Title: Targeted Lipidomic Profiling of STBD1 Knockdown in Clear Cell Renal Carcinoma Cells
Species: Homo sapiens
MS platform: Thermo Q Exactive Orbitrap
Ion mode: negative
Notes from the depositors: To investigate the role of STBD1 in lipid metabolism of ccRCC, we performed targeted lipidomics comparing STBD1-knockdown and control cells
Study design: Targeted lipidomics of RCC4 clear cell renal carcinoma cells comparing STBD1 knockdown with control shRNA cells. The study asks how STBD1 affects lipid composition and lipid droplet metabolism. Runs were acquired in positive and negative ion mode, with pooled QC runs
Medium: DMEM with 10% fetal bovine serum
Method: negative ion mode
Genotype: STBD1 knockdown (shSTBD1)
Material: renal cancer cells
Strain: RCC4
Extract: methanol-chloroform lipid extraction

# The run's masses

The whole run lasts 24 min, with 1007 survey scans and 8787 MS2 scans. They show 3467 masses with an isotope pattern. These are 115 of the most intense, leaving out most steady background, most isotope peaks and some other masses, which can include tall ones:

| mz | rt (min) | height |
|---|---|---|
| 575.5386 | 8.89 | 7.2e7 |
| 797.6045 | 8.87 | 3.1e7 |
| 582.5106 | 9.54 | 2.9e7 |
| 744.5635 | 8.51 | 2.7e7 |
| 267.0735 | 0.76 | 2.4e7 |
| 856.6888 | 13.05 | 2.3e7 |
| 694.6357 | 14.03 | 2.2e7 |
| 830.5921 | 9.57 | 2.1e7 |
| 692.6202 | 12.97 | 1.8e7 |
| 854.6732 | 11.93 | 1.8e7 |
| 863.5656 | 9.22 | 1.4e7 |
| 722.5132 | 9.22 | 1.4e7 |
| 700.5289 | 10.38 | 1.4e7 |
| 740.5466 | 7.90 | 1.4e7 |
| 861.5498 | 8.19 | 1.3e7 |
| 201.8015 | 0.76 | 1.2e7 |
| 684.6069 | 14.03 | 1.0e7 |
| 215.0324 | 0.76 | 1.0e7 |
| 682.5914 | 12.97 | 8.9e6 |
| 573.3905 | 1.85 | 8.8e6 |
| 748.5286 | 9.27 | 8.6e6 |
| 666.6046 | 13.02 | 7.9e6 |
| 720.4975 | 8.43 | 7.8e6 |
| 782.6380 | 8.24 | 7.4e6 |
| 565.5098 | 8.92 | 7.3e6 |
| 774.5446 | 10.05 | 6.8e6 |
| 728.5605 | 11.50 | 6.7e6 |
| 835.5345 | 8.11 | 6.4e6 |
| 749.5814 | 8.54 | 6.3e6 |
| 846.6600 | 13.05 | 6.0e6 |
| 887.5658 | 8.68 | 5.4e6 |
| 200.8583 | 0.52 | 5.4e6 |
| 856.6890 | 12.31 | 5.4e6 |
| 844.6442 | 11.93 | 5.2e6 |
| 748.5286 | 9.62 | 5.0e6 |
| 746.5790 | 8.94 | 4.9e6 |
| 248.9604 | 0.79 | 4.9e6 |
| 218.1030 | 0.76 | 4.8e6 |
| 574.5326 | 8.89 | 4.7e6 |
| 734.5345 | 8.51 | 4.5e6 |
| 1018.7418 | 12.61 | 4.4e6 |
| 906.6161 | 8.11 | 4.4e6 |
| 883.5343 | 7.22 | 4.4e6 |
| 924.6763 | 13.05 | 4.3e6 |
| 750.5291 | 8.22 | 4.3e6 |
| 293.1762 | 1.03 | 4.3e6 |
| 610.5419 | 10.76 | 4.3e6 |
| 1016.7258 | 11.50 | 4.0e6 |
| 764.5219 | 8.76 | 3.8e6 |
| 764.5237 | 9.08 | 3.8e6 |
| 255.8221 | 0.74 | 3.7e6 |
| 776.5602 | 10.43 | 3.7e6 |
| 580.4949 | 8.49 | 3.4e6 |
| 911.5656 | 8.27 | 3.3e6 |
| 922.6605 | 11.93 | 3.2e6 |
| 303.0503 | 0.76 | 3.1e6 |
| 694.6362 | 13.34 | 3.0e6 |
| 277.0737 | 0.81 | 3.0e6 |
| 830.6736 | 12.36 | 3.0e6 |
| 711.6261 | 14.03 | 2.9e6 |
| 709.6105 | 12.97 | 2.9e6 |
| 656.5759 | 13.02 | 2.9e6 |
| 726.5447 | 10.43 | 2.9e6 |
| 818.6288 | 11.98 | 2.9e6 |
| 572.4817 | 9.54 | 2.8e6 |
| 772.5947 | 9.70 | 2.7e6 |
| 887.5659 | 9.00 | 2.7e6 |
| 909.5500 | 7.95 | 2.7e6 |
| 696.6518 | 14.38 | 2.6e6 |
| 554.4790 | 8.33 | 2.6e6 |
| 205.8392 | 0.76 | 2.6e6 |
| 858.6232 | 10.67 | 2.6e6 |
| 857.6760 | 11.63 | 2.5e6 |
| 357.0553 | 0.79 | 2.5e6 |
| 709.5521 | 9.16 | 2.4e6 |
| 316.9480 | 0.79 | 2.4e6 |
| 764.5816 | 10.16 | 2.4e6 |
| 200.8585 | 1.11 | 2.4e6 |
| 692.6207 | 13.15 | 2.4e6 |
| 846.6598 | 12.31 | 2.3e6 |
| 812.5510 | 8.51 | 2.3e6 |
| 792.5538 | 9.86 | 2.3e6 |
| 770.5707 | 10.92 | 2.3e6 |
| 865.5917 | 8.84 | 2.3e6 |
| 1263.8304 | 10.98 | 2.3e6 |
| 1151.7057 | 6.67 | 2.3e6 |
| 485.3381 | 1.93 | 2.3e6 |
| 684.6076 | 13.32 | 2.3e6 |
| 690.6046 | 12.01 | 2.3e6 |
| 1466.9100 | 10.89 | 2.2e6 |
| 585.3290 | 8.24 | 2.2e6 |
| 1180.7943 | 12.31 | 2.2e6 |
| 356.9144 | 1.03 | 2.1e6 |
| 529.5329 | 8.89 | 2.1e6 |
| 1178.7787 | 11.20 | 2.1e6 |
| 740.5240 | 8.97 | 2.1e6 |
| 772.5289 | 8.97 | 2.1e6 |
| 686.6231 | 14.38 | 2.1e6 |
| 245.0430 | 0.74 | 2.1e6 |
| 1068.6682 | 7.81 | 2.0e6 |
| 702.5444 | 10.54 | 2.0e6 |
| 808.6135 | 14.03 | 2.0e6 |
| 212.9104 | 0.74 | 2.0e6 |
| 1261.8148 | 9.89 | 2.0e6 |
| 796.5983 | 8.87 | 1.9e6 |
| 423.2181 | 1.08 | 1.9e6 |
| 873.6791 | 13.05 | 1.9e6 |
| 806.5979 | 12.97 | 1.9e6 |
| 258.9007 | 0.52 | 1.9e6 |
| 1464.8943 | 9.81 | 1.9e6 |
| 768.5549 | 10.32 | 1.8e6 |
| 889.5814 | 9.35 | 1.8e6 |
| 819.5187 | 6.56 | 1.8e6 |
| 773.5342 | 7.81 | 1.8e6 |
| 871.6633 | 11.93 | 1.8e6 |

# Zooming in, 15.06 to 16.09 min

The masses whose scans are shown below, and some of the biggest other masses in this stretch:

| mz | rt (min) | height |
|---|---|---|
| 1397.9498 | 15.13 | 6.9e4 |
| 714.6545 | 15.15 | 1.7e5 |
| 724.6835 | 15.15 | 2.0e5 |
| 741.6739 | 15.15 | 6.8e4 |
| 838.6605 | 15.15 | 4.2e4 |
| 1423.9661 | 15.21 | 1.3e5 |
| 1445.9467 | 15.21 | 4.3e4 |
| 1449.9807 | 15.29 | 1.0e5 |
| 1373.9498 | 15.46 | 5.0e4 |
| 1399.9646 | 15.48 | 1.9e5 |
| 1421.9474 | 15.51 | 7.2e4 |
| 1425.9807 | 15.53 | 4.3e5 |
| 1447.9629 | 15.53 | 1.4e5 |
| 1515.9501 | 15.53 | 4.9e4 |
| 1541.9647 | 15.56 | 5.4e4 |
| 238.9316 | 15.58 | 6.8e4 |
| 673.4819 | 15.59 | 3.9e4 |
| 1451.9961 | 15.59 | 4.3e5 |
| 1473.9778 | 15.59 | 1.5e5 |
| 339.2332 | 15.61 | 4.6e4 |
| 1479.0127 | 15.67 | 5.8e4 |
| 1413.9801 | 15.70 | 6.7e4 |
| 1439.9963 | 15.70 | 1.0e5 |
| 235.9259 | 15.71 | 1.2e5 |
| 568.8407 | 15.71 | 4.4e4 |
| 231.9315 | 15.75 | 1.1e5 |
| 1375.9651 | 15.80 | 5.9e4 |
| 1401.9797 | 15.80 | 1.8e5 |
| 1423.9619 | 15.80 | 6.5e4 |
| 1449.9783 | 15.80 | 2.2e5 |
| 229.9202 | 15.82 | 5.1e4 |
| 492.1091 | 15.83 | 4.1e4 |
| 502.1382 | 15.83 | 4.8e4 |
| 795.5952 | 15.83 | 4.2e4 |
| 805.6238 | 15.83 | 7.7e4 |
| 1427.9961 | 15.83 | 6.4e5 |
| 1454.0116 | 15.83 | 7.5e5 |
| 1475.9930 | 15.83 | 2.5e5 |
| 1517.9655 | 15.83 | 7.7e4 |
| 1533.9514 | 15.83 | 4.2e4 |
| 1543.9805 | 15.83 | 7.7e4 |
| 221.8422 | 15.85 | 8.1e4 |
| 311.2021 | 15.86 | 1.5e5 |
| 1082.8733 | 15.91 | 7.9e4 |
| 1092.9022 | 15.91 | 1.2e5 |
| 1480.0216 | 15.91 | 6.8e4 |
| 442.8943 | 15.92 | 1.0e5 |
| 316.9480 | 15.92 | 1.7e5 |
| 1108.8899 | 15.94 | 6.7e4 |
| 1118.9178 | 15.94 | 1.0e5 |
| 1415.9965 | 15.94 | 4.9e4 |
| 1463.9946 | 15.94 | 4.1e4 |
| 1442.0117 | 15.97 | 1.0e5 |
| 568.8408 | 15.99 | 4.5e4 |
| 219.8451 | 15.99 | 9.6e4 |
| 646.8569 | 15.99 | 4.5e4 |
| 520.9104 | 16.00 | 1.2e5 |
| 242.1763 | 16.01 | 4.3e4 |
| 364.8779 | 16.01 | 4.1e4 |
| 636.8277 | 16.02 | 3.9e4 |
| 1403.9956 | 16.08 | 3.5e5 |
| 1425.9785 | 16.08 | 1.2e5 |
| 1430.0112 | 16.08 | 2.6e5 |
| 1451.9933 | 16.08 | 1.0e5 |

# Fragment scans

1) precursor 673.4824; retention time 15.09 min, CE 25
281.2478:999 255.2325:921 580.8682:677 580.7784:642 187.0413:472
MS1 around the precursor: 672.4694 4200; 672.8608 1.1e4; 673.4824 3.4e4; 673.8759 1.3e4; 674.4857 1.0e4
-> A weak lead: PA 34:1, C37H71O8P, [M-H]-. A better scan would help confirm this.
Assigned peaks:
m/z 281.2478 C18H33O2-
m/z 255.2325 C16H31O2-

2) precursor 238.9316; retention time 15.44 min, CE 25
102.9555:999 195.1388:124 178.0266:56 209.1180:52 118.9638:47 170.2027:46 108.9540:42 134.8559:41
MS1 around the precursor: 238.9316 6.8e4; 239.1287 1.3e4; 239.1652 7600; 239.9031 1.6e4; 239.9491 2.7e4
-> Likely inorganic or metal-containing ion.

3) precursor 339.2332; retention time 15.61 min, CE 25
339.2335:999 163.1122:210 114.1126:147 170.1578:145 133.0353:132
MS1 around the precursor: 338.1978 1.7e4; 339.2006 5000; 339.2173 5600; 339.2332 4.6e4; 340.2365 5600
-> Best ion formula, uncertain: C23H31O2-.

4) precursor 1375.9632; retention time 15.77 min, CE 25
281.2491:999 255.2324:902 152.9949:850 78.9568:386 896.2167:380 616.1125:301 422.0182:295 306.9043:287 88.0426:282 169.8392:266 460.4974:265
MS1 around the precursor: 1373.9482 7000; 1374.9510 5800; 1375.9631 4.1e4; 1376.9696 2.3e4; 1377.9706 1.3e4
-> Best ion formula, uncertain: C75H141O17P2-. A better scan would help confirm this.
Assigned peaks:
m/z 422.0182 C14H16O11P2-•
m/z 281.2491 C18H33O2-
m/z 255.2324 C16H31O2-
m/z 152.9949 C3H6O5P-
Candidates for C75H142O17P2 [M-H]-, with the chance of each:
CCCCCCCCC=CCCCCCCCC(=O)OC(COC(=O)CCCCCCCCCCCCCCC)COP(=O)(O)OCC(O)COP(=O)(O)OCC(COC(=O)CCCCCCCCCCCCCC)OC(=O)CCCCCCCC1CC1CCCCCC, p=0.08
CCCCCCCCCCCCCCCC(=O)OCC(COP(=O)(O)OCC(O)COP(=O)(O)OCC(COCCCCCCCC=CCCCCCCC=O)OCCCCCCCCCC=CCCCCCCC=O)OC(=O)CCCCCCCCCCCCCCC, p=0.03
other, p=0.89

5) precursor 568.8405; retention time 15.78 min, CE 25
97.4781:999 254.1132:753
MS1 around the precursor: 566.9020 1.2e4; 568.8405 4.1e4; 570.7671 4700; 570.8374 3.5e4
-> Likely inorganic or metal-containing ion. A better scan would help confirm this.

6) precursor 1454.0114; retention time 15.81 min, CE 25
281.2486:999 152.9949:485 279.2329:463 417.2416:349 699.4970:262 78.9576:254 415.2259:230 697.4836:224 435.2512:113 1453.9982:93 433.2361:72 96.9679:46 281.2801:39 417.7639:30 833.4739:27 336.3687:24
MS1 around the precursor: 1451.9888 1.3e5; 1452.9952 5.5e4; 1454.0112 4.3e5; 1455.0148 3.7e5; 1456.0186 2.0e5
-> Best ion formula, uncertain: C81H147O17P2-. A better scan would help confirm this.
Assigned peaks:
m/z 1453.9982 precursor
m/z 435.2512 C21H40O7P-
m/z 433.2361 C21H38O7P-
m/z 417.2416 C21H38O6P-
m/z 415.2259 C21H36O6P-
m/z 281.2486 C18H33O2-
m/z 279.2329 C18H31O2-
m/z 152.9949 C3H6O5P-

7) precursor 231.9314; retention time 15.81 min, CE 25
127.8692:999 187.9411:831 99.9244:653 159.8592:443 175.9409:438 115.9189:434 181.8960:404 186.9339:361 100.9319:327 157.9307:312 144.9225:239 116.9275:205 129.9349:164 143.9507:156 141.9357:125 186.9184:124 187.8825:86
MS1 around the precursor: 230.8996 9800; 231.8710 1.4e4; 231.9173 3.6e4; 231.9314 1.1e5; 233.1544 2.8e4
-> Likely inorganic or metal-containing ion.

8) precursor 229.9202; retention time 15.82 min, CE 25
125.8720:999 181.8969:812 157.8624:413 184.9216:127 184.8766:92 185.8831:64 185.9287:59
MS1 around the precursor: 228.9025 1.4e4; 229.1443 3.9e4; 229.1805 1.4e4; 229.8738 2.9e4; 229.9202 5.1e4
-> Likely inorganic or metal-containing ion.

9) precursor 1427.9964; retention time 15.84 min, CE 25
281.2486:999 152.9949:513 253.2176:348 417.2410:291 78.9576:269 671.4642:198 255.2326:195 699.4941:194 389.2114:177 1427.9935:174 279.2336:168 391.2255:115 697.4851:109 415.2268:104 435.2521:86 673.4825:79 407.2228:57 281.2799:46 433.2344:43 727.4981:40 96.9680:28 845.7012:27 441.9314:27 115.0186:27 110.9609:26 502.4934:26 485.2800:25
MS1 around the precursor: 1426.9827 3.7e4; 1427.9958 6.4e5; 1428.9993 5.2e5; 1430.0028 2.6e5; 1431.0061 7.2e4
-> A weak lead: CL 70:4, C79H146O17P2, [M-H]-. A better scan would help confirm this.
Assigned peaks:
m/z 1427.9935 precursor
m/z 435.2521 C21H40O7P-
m/z 417.2410 C21H38O6P-
m/z 415.2268 C28H31O3-
m/z 407.2228 C26H31O4-
m/z 391.2255 C19H36O6P-
m/z 389.2114 C26H29O3-
m/z 281.2486 C18H33O2-
m/z 279.2336 C18H31O2-
m/z 255.2326 C16H31O2-
m/z 253.2176 C16H29O2-
m/z 152.9949 C3H6O5P-

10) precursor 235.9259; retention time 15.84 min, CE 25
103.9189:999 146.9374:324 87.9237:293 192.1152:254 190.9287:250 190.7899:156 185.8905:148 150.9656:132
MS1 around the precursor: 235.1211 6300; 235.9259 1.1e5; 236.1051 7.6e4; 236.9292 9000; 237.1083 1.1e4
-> Likely inorganic or metal-containing ion.

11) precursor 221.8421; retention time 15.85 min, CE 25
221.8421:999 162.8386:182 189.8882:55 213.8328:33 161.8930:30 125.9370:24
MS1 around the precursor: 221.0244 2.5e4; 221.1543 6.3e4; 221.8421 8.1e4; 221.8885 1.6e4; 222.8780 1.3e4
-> Likely inorganic or metal-containing ion.

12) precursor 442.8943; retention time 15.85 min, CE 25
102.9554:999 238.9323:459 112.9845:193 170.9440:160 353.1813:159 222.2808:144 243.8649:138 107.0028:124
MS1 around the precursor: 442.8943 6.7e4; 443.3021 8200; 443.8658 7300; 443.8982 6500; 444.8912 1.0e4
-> Likely inorganic or metal-containing ion.

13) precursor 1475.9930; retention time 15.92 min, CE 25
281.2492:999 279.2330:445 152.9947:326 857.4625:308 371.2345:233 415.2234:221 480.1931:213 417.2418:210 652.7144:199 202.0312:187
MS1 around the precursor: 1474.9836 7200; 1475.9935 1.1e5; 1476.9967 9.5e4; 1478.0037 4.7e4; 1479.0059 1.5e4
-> Best ion formula, uncertain: C83H145O17P2-.
Assigned peaks:
m/z 480.1931 C31H28O5-•
m/z 417.2418 C21H38O6P-
m/z 371.2345 C20H36O4P-
m/z 281.2492 C18H33O2-
m/z 279.2330 C18H31O2-

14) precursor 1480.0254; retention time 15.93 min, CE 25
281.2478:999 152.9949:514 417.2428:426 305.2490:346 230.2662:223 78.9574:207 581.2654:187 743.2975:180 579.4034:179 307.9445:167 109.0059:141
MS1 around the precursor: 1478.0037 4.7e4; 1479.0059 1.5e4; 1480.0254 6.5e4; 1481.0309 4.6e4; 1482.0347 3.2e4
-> Best ion formula, uncertain: C83H149O17P2-. A better scan would help confirm this.
Assigned peaks:
m/z 417.2428 C28H33O3-
m/z 305.2490 C20H33O2-
m/z 281.2478 C18H33O2-
m/z 152.9949 C3H6O5P-
m/z 109.0059 C2H6O3P-

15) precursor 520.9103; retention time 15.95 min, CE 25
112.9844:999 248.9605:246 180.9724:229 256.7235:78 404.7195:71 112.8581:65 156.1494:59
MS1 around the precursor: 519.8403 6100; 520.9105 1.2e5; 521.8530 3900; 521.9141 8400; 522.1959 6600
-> Likely inorganic or metal-containing ion.

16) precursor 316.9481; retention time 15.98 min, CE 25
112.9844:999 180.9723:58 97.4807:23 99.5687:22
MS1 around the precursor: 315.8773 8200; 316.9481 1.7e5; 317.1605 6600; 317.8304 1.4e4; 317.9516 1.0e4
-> Likely salt cluster ion: C5H5O10Na4-. A better scan would help confirm this.

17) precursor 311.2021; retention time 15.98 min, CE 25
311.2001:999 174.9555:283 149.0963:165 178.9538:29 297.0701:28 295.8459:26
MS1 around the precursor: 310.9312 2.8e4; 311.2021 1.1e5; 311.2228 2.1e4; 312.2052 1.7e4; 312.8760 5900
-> Best ion formula, uncertain: C21H27O2-. A better scan would help confirm this.

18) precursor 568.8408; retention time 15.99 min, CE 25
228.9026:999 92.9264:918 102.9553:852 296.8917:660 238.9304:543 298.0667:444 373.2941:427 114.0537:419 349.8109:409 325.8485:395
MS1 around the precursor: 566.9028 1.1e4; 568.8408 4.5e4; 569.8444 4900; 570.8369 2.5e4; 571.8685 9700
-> Likely inorganic or metal-containing ion.

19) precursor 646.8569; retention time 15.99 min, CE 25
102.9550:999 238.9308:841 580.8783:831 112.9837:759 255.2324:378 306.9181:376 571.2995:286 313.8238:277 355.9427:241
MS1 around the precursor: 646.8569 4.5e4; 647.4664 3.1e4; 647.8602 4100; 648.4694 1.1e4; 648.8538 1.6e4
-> Likely inorganic or metal-containing ion.

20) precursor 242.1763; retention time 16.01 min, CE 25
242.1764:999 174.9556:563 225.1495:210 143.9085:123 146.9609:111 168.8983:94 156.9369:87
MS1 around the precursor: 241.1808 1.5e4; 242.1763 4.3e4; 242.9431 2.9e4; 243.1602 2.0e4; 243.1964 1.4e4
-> Best ion formula, uncertain: C13H24NO3-. The call may need more than this one scan.

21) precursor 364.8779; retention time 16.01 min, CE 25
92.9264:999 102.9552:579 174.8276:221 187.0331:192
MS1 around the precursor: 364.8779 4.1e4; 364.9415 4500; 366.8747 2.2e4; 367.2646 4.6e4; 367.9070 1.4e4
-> Likely inorganic or metal-containing ion.

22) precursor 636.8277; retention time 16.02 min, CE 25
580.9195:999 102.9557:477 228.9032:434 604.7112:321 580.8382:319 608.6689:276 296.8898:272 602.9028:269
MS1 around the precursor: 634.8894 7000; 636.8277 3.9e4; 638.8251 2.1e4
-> Likely inorganic or metal-containing ion.

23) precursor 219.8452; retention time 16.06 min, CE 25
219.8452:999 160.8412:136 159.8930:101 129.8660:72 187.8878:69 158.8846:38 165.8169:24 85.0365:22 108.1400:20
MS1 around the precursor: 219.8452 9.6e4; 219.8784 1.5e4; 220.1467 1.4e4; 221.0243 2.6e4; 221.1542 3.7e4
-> Likely inorganic or metal-containing ion.

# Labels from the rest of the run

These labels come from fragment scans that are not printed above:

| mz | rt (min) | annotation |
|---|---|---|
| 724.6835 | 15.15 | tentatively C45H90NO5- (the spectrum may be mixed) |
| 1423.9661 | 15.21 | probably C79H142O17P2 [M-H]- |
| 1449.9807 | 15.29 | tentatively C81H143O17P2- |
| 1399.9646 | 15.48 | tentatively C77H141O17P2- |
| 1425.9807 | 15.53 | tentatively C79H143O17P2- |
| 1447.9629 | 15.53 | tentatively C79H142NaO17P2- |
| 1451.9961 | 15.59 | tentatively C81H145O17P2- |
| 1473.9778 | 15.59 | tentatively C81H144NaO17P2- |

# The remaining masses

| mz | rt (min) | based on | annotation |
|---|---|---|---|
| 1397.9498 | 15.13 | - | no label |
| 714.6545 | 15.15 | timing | probably [M+Cl]- of the molecule that gives 724.6835 (tentatively C44H89NO3) |
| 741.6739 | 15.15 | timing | probably [M+NO3]- of the molecule that gives 724.6835 (tentatively C44H89NO3) |
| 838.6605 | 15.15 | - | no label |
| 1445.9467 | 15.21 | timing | probably [M+Na-2H]- of the molecule that gives 1423.9661 (C79H142O17P2) |
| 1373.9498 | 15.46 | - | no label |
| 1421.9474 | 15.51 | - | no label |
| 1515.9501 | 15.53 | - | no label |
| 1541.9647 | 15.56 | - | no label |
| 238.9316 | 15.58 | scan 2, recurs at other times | probably an inorganic or metal-containing ion (perhaps background, or a peak's tail) |
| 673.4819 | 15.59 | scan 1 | tentatively PA 34:1, C37H71O8P [M-H]- |
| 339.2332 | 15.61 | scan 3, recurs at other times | tentatively C23H31O2- (perhaps background, or a peak's tail) |
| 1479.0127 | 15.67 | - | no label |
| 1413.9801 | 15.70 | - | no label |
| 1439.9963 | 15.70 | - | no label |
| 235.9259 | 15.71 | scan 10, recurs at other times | probably an inorganic or metal-containing ion (perhaps background, or a peak's tail) |
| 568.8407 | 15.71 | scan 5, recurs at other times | probably an inorganic or metal-containing ion (perhaps background, or a peak's tail) |
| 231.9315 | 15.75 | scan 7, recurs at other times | probably an inorganic or metal-containing ion (perhaps background, or a peak's tail) |
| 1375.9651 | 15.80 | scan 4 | tentatively C75H141O17P2- |
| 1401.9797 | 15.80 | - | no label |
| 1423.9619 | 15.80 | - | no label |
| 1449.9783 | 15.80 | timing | probably [M+Na-2H]- of the molecule that gives 1427.9961 (tentatively CL 70:4) |
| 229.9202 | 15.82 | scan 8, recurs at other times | probably an inorganic or metal-containing ion (perhaps background, or a peak's tail) |
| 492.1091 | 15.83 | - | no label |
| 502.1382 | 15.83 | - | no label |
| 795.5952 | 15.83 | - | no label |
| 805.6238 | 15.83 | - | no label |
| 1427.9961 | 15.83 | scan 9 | tentatively CL 70:4, C79H146O17P2 [M-H]- |
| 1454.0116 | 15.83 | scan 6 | tentatively C81H147O17P2- |
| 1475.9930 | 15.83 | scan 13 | tentatively C83H145O17P2- |
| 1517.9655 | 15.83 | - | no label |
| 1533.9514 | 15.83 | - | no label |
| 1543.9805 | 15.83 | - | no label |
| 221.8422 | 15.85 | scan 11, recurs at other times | probably an inorganic or metal-containing ion (perhaps background, or a peak's tail) |
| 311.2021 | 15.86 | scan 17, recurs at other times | tentatively C21H27O2- (perhaps background, or a peak's tail) |
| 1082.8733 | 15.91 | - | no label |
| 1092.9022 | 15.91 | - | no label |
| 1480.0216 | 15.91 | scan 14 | tentatively C83H149O17P2- |
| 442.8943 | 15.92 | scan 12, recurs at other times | probably an inorganic or metal-containing ion (perhaps background, or a peak's tail) |
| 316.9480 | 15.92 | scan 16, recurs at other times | probably a salt cluster ion (perhaps background, or a peak's tail) |
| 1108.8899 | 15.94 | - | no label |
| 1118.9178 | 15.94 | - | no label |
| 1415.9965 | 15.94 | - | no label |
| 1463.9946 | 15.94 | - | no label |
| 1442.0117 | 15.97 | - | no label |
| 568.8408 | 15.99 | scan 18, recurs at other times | probably an inorganic or metal-containing ion (perhaps background, or a peak's tail) |
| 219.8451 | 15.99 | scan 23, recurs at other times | probably an inorganic or metal-containing ion (perhaps background, or a peak's tail) |
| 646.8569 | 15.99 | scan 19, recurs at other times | probably an inorganic or metal-containing ion (perhaps background, or a peak's tail) |
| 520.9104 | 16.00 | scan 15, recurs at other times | probably an inorganic or metal-containing ion (perhaps background, or a peak's tail) |
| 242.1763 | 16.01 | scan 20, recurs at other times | tentatively C13H24NO3- (perhaps background, or a peak's tail) |
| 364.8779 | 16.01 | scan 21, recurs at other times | probably an inorganic or metal-containing ion (perhaps background, or a peak's tail) |
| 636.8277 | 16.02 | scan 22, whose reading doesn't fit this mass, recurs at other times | no label (perhaps background, or a peak's tail) |
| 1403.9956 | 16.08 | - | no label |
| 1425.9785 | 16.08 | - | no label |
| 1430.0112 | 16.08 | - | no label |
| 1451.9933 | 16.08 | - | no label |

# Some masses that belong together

- At 15.15 min, 3 masses probably come from one molecule, C44H89NO3: 724.6835 [M+HCOO]-, 714.6545 [M+Cl]- and 741.6739 [M+NO3]-.
- At 15.21 min, 2 masses probably come from one molecule, C79H142O17P2: 1423.9661 [M-H]- and 1445.9467 [M+Na-2H]-.
- At 15.83 min, 2 masses probably come from one molecule, tentatively CL 70:4 (C79H146O17P2): 1427.9961 [M-H]- and 1449.9783 [M+Na-2H]-.